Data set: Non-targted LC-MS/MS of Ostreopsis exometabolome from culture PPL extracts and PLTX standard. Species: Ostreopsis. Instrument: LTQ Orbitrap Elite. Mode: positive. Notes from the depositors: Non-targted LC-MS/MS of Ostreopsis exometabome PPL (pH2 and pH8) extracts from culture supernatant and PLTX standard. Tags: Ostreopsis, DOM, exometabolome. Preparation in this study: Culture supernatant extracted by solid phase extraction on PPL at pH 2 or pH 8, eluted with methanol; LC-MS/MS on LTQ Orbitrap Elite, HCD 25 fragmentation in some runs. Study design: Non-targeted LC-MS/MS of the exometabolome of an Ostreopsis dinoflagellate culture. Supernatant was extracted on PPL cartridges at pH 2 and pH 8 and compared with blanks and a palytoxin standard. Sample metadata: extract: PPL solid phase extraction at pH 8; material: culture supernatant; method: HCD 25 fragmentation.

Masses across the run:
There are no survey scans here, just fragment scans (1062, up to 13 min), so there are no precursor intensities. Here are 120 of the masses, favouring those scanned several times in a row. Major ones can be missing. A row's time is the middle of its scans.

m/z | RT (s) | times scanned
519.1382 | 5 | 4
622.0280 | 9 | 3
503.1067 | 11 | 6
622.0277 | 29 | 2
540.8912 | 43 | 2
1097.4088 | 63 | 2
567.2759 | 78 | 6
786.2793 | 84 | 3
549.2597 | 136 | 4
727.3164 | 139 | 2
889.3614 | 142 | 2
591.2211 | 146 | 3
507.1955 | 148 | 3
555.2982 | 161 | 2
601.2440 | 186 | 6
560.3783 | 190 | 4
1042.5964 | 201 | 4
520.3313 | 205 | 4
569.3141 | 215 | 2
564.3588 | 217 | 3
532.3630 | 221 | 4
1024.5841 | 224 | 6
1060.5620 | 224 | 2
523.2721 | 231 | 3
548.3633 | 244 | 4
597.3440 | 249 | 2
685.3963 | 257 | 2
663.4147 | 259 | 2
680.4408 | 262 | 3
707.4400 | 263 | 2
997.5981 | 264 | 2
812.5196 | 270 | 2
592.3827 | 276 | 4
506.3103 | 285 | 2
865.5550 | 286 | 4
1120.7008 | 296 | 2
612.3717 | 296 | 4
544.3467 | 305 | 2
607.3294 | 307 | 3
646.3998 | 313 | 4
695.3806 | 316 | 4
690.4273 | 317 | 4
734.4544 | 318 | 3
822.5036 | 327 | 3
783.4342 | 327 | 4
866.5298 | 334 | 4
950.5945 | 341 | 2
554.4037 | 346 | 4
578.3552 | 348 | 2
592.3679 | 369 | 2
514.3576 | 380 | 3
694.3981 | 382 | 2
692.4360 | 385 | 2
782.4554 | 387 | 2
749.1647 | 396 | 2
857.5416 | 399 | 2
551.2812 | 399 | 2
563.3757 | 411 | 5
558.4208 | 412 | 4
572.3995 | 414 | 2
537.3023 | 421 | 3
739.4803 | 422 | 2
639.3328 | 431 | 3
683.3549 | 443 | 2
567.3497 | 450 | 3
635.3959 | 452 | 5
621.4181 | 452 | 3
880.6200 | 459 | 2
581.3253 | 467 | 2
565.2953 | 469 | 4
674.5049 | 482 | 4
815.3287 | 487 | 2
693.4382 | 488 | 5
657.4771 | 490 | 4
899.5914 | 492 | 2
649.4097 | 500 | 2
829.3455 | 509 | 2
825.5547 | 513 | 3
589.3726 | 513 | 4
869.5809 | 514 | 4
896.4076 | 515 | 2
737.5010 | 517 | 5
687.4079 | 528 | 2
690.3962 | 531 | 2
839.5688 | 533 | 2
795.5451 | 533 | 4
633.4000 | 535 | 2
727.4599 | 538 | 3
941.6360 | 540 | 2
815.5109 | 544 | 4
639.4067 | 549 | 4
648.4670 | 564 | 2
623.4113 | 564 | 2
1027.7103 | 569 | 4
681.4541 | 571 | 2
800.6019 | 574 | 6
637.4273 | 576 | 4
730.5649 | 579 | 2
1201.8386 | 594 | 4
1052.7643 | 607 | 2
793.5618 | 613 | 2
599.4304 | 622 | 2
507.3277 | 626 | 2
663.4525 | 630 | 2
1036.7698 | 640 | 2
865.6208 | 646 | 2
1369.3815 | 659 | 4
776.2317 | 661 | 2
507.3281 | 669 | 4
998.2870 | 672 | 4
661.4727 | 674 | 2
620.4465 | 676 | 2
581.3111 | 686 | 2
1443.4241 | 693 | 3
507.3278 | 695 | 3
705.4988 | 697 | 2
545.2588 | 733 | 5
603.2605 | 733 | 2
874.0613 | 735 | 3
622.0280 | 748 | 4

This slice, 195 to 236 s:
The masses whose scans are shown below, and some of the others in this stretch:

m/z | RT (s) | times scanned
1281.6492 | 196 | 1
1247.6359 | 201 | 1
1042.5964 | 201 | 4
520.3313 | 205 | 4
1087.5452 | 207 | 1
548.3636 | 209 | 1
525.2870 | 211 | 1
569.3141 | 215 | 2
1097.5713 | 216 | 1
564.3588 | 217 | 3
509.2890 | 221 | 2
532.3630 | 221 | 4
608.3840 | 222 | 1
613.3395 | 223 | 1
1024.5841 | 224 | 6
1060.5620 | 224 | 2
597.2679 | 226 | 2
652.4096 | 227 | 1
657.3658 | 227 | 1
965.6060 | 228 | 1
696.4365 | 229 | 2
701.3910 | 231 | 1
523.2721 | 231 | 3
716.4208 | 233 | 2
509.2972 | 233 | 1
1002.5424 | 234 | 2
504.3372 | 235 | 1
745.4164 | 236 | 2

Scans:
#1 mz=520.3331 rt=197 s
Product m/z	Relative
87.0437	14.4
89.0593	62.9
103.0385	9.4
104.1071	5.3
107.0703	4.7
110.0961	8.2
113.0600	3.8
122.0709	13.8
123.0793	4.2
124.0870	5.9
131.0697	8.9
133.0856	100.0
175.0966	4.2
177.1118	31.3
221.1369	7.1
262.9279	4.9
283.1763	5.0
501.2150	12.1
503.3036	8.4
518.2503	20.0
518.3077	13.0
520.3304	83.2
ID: Likely undecaethylene glycol, OCCOCCOCCOCCOCCOCCOCCOCCOCCOCCOCCO (C22H46O12, [M+NH4]+).
Peak formulas, by exact mass:
  87.0437 C4H7O2+
  89.0593 C4H9O2+
  103.0385 C4H7O3+
  107.0703 C4H11O3+
  123.0793 C8H11O+
  131.0697 C6H11O3+
  175.0966 C8H15O4+
  177.1118 C8H17O4+
  221.1369 C10H21O5+
  503.3036 C22H47O12+ (NH3 lost)
  520.3304 precursor
Ranked candidates for C22H46O12 [M+NH4]+:
  undecaethylene glycol, OCCOCCOCCOCCOCCOCCOCCOCCOCCOCCOCCO: 0.90
  none of these: 0.10

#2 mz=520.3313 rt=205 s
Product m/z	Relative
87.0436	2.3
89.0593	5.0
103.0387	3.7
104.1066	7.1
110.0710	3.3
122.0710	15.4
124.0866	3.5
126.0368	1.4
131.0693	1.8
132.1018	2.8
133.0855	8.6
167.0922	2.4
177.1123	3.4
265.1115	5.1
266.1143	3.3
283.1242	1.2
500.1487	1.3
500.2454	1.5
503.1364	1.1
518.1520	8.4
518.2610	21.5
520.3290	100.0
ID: Tentative composition C22H50NO12+. A better scan would help confirm this.

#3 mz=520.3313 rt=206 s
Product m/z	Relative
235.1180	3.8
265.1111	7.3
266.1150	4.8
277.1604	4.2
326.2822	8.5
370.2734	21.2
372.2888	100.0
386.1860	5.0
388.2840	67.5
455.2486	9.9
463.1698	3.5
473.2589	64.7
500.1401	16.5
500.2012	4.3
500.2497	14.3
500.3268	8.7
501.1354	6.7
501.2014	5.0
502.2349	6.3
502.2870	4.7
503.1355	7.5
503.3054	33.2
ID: Tentative composition C22H50NO12+. A better scan would help confirm this.

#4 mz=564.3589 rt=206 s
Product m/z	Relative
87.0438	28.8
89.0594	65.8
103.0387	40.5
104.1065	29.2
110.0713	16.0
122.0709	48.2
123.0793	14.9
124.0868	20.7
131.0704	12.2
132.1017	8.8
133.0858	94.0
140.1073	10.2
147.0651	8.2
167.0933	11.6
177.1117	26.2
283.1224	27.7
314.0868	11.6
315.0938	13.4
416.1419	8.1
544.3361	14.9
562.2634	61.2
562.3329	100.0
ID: Tentative composition C24H54NO13+. Likely class: Organooxygen compounds.
Peak formulas, by exact mass:
  87.0438 C4H7O2+
  89.0594 C4H9O2+
  103.0387 C4H7O3+
  123.0793 C8H11O+
  131.0704 C6H11O3+
  147.0651 C6H11O4+
  167.0933 C9H13NO2+•
  177.1117 C8H17O4+

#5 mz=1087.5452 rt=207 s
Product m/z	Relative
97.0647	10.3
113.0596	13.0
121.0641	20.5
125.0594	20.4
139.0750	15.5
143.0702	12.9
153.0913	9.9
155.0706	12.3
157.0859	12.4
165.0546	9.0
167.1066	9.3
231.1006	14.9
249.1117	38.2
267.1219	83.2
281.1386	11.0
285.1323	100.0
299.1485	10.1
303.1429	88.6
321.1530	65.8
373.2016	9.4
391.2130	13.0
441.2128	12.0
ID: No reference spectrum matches. No formula scored well. Low-mass fragments fit 157.0859 C8H13O3+, 155.0706 C8H11O3+, 153.0913 C9H13O2+, 143.0702 C7H11O3+, 125.0594 C7H9O2+, 113.0596 C6H9O2+, 97.0647 C6H9O+.

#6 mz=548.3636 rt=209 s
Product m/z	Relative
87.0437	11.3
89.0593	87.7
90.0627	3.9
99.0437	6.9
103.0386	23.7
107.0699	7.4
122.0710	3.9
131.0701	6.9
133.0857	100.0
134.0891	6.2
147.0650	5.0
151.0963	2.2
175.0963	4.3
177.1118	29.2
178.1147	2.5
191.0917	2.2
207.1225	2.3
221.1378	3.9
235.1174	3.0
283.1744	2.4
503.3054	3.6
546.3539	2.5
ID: C24H54NO12+; most likely C24H50O12 as [M+NH4]+. No structure assigned.
Peak formulas, by exact mass:
  87.0437 C4H7O2+
  89.0593 C4H9O2+
  99.0437 C5H7O2+
  103.0386 C4H7O3+
  107.0699 C4H11O3+
  131.0701 C6H11O3+
  147.0650 C6H11O4+
  175.0963 C8H15O4+
  177.1118 C8H17O4+

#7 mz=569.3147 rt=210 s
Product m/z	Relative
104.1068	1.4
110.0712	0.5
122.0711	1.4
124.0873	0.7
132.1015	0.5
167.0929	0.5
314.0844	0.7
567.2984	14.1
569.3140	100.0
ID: Tentative composition C24H50NaO13+. Another ion of the same compound would help confirm this.

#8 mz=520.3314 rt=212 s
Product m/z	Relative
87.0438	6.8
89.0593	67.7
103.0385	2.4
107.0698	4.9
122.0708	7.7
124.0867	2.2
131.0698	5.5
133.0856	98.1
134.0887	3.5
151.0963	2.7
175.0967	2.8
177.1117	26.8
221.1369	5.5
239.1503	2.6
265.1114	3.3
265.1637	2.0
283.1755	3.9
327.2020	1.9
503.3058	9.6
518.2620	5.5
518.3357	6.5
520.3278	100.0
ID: [M+NH4]+ of C22H46O12. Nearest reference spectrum undecaethylene glycol, OCCOCCOCCOCCOCCOCCOCCOCCOCCOCCOCCO; the fit is partial, so an isomer is as likely.
Peak formulas, by exact mass:
  87.0438 C4H7O2+
  89.0593 C4H9O2+
  131.0698 C6H11O3+
  175.0967 C8H15O4+
  177.1117 C8H17O4+
  221.1369 C10H21O5+
  503.3058 C22H47O12+ (NH3 lost)
  520.3278 precursor

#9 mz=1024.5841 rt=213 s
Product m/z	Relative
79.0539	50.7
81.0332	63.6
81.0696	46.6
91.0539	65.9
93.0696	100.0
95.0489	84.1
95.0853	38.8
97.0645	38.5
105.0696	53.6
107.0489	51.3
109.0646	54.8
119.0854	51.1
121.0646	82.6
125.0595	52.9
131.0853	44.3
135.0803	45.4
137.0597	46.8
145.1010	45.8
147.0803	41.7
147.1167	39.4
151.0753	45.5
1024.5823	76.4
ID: Composition C53H86NO18+; not identified further.
Peak formulas, by exact mass:
  79.0539 C6H7+
  81.0332 C5H5O+
  81.0696 C6H9+
  91.0539 C7H7+
  93.0696 C7H9+
  95.0489 C6H7O+
  95.0853 C7H11+
  97.0645 C6H9O+
  105.0696 C8H9+
  107.0489 C7H7O+
  109.0646 C7H9O+
  119.0854 C9H11+
  121.0646 C8H9O+
  125.0595 C7H9O2+
  131.0853 C10H11+
  135.0803 C9H11O+
  137.0597 C8H9O2+
  145.1010 C11H13+
  147.0803 C10H11O+
  147.1167 C11H15+
  151.0753 C9H11O2+
  1024.5823 precursor

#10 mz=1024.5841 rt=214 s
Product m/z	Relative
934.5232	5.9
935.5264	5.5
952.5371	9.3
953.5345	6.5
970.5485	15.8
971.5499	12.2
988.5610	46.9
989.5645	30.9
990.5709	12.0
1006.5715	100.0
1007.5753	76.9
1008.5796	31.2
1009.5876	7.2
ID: Tentative composition C53H86NO18+.
Peak formulas, by exact mass:
  970.5485 C53H80NO15+ (3 H2O lost)
  988.5610 C53H82NO16+ (2 H2O lost)
  989.5645 C53H83NO16+•
  1006.5715 C53H84NO17+ (H2O lost)
  1007.5753 C53H85NO17+•

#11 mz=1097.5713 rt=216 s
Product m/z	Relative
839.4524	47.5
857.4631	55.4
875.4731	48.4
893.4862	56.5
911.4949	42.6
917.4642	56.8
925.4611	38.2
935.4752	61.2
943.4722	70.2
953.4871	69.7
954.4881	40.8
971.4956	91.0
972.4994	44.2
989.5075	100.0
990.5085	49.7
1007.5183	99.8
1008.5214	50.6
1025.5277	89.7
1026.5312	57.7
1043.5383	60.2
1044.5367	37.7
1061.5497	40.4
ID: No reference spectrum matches. No formula scored well. Precursor loses 2 H2O to 1061.5497, 3 H2O to 1043.5383.

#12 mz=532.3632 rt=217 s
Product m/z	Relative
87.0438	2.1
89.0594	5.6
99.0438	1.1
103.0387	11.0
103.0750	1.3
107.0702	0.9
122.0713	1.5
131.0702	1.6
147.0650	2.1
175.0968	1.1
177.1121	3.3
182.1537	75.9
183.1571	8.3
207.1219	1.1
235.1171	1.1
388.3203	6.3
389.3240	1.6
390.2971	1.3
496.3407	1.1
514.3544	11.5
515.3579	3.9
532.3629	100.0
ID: Tentative composition C31H50NO6+.
Peak formulas, by exact mass:
  103.0387 C4H7O3+
  182.1537 C11H20NO+
  388.3203 C25H42NO2+
  514.3544 C31H48NO5+ (H2O lost)
  532.3629 precursor

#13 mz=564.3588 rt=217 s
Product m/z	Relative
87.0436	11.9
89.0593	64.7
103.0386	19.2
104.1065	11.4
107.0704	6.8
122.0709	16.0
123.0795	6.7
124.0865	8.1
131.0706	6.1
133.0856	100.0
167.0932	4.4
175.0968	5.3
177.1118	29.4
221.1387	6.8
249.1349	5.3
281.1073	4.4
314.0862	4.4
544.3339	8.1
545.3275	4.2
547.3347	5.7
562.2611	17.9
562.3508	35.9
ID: Likely dodecaethylene glycol, OCCOCCOCCOCCOCCOCCOCCOCCOCCOCCOCCOCCO (C24H50O13, [M+NH4]+). Likely class: Organooxygen compounds.
Peak formulas, by exact mass:
  87.0436 C4H7O2+
  89.0593 C4H9O2+
  103.0386 C4H7O3+
  107.0704 C4H11O3+
  123.0795 C8H11O+
  131.0706 C6H11O3+
  175.0968 C8H15O4+
  177.1118 C8H17O4+
  221.1387 C10H21O5+
Ranked candidates for C24H50O13 [M+NH4]+:
  dodecaethylene glycol, OCCOCCOCCOCCOCCOCCOCCOCCOCCOCCOCCOCCO: 0.89
  none of these: 0.11

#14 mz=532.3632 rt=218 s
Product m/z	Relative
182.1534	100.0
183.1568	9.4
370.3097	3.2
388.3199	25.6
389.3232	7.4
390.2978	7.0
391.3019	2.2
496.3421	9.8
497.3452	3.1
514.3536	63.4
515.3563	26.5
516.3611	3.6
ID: Composition C31H50NO6+; not identified further.
Peak formulas, by exact mass:
  182.1534 C11H20NO+
  388.3199 C25H42NO2+
  390.2978 C24H40NO3+
  496.3421 C31H46NO4+ (2 H2O lost)
  514.3536 C31H48NO5+ (H2O lost)

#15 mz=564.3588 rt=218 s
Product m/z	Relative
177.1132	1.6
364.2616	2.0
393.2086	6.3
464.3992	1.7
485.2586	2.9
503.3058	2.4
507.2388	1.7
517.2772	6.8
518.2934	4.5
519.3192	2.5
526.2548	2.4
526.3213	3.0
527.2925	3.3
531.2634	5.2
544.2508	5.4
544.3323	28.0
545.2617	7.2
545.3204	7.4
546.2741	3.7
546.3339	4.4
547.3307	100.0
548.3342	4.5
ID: C24H50O13, seen as [M+NH4]+; assigned to dodecaethylene glycol, OCCOCCOCCOCCOCCOCCOCCOCCOCCOCCOCCOCCO. A better scan would help confirm this.
Peak formulas, by exact mass:
  547.3307 C24H51O13+ (NH3 lost)
Ranked candidates for C24H50O13 [M+NH4]+:
  dodecaethylene glycol, OCCOCCOCCOCCOCCOCCOCCOCCOCCOCCOCCOCCO: 0.90
  none of these: 0.10

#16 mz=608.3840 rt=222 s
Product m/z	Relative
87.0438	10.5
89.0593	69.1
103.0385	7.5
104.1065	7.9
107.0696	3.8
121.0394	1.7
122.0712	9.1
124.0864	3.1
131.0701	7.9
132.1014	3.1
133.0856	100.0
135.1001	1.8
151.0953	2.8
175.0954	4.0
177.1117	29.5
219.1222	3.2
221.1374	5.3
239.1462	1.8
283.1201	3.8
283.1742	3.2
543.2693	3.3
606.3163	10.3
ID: Composition C26H58NO14+; not identified further.
Peak formulas, by exact mass:
  87.0438 C4H7O2+
  89.0593 C4H9O2+
  103.0385 C4H7O3+
  131.0701 C6H11O3+
  177.1117 C8H17O4+
  221.1374 C10H21O5+

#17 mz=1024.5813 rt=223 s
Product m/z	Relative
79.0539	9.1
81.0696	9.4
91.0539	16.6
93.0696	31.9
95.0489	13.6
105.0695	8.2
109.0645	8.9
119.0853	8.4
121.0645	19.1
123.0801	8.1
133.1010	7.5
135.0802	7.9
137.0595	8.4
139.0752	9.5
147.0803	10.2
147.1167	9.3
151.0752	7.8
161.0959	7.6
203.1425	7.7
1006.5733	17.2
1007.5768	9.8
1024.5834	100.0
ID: Tentative composition C53H86NO18+.
Peak formulas, by exact mass:
  79.0539 C6H7+
  81.0696 C6H9+
  91.0539 C7H7+
  93.0696 C7H9+
  95.0489 C6H7O+
  105.0695 C8H9+
  109.0645 C7H9O+
  119.0853 C9H11+
  121.0645 C8H9O+
  123.0801 C8H11O+
  135.0802 C9H11O+
  137.0595 C8H9O2+
  139.0752 C8H11O2+
  147.0803 C10H11O+
  147.1167 C11H15+
  151.0752 C9H11O2+
  161.0959 C11H13O+
  203.1425 C14H19O+
  1006.5733 C53H84NO17+ (H2O lost)
  1007.5768 C53H85NO17+•
  1024.5834 precursor

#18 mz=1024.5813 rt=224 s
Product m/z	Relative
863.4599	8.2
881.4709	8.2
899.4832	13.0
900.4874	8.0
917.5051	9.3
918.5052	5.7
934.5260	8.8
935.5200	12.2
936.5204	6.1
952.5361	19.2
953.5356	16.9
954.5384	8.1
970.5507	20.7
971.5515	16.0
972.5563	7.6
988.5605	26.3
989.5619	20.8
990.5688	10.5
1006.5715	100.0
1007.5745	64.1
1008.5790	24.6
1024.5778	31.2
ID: Tentative composition C53H86NO18+.
Peak formulas, by exact mass:
  863.4599 C42H71O18+
  899.4832 C45H73NO17+•
  917.5051 C46H77O18+
  918.5052 C45H76NO18+
  935.5200 C49H77NO16+•
  953.5356 C49H79NO17+•
  970.5507 C53H80NO15+ (3 H2O lost)
  971.5515 C50H83O18+ (C3H3N lost)
  988.5605 C53H82NO16+ (2 H2O lost)
  1006.5715 C53H84NO17+ (H2O lost)
  1007.5745 C53H85NO17+•
  1024.5778 precursor

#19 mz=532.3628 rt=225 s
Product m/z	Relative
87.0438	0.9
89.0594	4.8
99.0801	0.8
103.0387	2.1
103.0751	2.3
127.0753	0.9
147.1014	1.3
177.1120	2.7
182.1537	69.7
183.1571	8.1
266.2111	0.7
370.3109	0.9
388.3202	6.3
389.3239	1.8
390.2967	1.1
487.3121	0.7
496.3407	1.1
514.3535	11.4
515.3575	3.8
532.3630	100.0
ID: Tentative composition C31H50NO6+.
Peak formulas, by exact mass:
  182.1537 C11H20NO+
  388.3202 C25H42NO2+
  514.3535 C31H48NO5+ (H2O lost)
  532.3630 precursor

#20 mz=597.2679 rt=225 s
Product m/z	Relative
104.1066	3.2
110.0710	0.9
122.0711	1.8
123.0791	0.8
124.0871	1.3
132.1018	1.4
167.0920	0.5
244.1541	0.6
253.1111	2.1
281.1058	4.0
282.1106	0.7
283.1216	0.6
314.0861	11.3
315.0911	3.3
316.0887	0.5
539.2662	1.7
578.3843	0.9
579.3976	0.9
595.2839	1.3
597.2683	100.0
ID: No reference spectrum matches. No formula scored well. Low-mass fragments fit 132.1018 C6H14NO2+, 122.0711 C6H8N3+, 110.0710 C5H8N3+, 104.1066 C5H14NO+.

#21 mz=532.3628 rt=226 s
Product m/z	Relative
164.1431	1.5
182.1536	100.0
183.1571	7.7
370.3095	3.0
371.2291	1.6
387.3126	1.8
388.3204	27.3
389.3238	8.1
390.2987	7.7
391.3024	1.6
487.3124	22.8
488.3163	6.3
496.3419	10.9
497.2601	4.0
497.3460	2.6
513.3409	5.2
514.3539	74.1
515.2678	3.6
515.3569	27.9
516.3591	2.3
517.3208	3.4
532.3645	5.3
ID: Composition C31H50NO6+; not identified further.
Peak formulas, by exact mass:
  182.1536 C11H20NO+
  388.3204 C25H42NO2+
  390.2987 C24H40NO3+
  496.3419 C31H46NO4+ (2 H2O lost)
  514.3539 C31H48NO5+ (H2O lost)
  532.3645 precursor

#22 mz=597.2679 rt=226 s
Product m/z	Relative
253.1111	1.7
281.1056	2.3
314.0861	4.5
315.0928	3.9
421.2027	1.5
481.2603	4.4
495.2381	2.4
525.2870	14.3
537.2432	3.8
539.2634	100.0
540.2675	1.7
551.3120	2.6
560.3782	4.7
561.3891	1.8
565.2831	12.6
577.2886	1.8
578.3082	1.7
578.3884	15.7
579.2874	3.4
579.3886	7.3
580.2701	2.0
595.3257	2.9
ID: Tentative composition C31H42NaO10+.

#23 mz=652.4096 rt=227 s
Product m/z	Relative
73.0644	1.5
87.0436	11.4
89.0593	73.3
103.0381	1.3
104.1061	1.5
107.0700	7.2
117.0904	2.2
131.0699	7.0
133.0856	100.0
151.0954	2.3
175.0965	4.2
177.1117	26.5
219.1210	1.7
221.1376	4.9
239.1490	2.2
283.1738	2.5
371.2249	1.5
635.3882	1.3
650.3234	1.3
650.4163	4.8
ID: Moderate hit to HO-PEG14-OH, OCCOCCOCCOCCOCCOCCOCCOCCOCCOCCOCCOCCOCCOCCO; C28H58O15 as [M+NH4]+. The formula is firmer than the structure.
Peak formulas, by exact mass:
  73.0644 C4H9O+
  87.0436 C4H7O2+
  89.0593 C4H9O2+
  117.0904 C6H13O2+
  131.0699 C6H11O3+
  175.0965 C8H15O4+
  177.1117 C8H17O4+
  221.1376 C10H21O5+

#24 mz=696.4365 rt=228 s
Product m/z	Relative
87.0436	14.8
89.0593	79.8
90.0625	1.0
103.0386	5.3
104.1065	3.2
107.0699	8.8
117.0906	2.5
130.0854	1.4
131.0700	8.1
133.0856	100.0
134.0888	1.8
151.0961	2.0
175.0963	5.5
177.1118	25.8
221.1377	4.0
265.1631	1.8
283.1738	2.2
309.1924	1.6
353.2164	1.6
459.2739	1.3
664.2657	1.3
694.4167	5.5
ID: Likely HO-PEG15-OH, OCCOCCOCCOCCOCCOCCOCCOCCOCCOCCOCCOCCOCCOCCOCCO (C30H62O16, [M+NH4]+). Likely class: Organooxygen compounds.
Peak formulas, by exact mass:
  87.0436 C4H7O2+
  89.0593 C4H9O2+
  103.0386 C4H7O3+
  107.0699 C4H11O3+
  131.0700 C6H11O3+
  175.0963 C8H15O4+
  177.1118 C8H17O4+
  221.1377 C10H21O5+
Ranked candidates for C30H62O16 [M+NH4]+:
  HO-PEG15-OH, OCCOCCOCCOCCOCCOCCOCCOCCOCCOCCOCCOCCOCCOCCOCCO: 0.88
  none of these: 0.12

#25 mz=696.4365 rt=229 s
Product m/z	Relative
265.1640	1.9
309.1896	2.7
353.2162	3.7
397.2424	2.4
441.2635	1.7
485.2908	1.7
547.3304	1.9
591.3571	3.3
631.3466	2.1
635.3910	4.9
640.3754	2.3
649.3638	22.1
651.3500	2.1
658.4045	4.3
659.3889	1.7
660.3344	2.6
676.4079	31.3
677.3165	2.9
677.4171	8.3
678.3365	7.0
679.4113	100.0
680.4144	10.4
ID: Likely HO-PEG15-OH, OCCOCCOCCOCCOCCOCCOCCOCCOCCOCCOCCOCCOCCOCCOCCO (C30H62O16, [M+NH4]+). A better scan would help confirm this.
Peak formulas, by exact mass:
  679.4113 C30H63O16+ (NH3 lost)
Ranked candidates for C30H62O16 [M+NH4]+:
  HO-PEG15-OH, OCCOCCOCCOCCOCCOCCOCCOCCOCCOCCOCCOCCOCCOCCOCCO: 0.83
  none of these: 0.17

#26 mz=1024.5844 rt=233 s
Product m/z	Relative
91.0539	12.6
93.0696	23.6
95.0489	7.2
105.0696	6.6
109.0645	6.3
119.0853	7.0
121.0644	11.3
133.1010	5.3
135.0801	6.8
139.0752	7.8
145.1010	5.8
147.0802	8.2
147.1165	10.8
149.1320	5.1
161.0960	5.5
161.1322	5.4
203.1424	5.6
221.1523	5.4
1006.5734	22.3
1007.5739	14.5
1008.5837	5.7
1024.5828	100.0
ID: Composition C53H86NO18+; not identified further.
Peak formulas, by exact mass:
  91.0539 C7H7+
  93.0696 C7H9+
  95.0489 C6H7O+
  105.0696 C8H9+
  109.0645 C7H9O+
  119.0853 C9H11+
  121.0644 C8H9O+
  135.0801 C9H11O+
  139.0752 C8H11O2+
  145.1010 C11H13+
  147.0802 C10H11O+
  147.1165 C11H15+
  149.1320 C11H17+
  161.0960 C11H13O+
  161.1322 C12H17+
  203.1424 C14H19O+
  221.1523 C14H21O2+
  1006.5734 C53H84NO17+ (H2O lost)
  1024.5828 precursor

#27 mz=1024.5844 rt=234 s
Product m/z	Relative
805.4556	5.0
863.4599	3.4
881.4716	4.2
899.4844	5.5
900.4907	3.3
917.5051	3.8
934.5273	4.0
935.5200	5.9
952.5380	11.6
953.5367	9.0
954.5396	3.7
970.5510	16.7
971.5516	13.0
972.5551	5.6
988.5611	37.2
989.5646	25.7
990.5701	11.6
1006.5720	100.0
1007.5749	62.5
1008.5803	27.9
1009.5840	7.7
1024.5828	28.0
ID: Tentative composition C53H86NO18+.
Peak formulas, by exact mass:
  805.4556 C40H69O16+
  952.5380 C53H78NO14+
  970.5510 C53H80NO15+ (3 H2O lost)
  971.5516 C50H83O18+ (C3H3N lost)
  988.5611 C53H82NO16+ (2 H2O lost)
  989.5646 C53H83NO16+•
  1006.5720 C53H84NO17+ (H2O lost)
  1007.5749 C53H85NO17+•
  1024.5828 precursor

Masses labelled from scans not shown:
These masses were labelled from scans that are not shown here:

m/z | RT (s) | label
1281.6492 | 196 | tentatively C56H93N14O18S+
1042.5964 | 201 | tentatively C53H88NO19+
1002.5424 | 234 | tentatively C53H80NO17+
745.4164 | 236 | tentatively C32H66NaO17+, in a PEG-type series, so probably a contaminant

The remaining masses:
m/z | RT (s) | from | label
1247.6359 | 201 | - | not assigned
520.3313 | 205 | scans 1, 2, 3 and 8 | likely undecaethylene glycol, C22H46O12 [M+NH4]+, usually a lab contaminant
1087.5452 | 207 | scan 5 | not assigned
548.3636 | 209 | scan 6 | probably C24H50O12 [M+NH4]+, in a PEG-type series, so probably a contaminant
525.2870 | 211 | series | probably a PEG-type polymer or detergent, one of a series 44.026 Da apart in neutral mass
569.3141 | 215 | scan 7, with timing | probably [M+Na]+ of the molecule that gives 564.3588 (likely dodecaethylene glycol), usually a lab contaminant
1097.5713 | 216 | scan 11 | not assigned
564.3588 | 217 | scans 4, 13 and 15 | likely dodecaethylene glycol, C24H50O13 [M+NH4]+, usually a lab contaminant
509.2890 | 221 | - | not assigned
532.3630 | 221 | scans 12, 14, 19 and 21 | tentatively C31H50NO6+
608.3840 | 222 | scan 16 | C26H58NO14+, in a PEG-type series, so probably a contaminant
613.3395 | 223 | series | probably a PEG-type polymer or detergent, one of a series 44.026 Da apart in neutral mass
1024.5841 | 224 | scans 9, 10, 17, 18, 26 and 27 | C53H86NO18+
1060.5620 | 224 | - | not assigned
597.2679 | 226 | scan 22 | tentatively C31H42NaO10+
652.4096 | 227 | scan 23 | tentatively HO-PEG14-OH or an isomer, C28H58O15 [M+NH4]+, usually a lab contaminant
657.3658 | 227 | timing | probably [M+Na]+ of the molecule that gives 652.4096 (tentatively HO-PEG14-OH or an isomer), usually a lab contaminant
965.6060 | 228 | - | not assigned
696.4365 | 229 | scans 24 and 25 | likely HO-PEG15-OH, C30H62O16 [M+NH4]+, usually a lab contaminant
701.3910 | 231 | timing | probably [M+Na]+ of the molecule that gives 696.4365 (likely HO-PEG15-OH), usually a lab contaminant
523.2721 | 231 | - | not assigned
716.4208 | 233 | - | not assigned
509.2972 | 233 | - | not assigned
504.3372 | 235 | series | probably a PEG-type polymer or detergent, one of a series 44.026 Da apart in neutral mass

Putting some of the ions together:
- At 217 s, 2 masses probably come from one molecule, likely dodecaethylene glycol (C24H50O13), usually a lab contaminant: 564.3588 [M+NH4]+ and 569.3141 [M+Na]+.
- At 227 s, 2 masses probably come from one molecule, tentatively HO-PEG14-OH or an isomer (C28H58O15), usually a lab contaminant: 652.4096 [M+NH4]+ and 657.3658 [M+Na]+.
- At 229 s, 2 masses probably come from one molecule, likely HO-PEG15-OH (C30H62O16), usually a lab contaminant: 696.4365 [M+NH4]+ and 701.3910 [M+Na]+.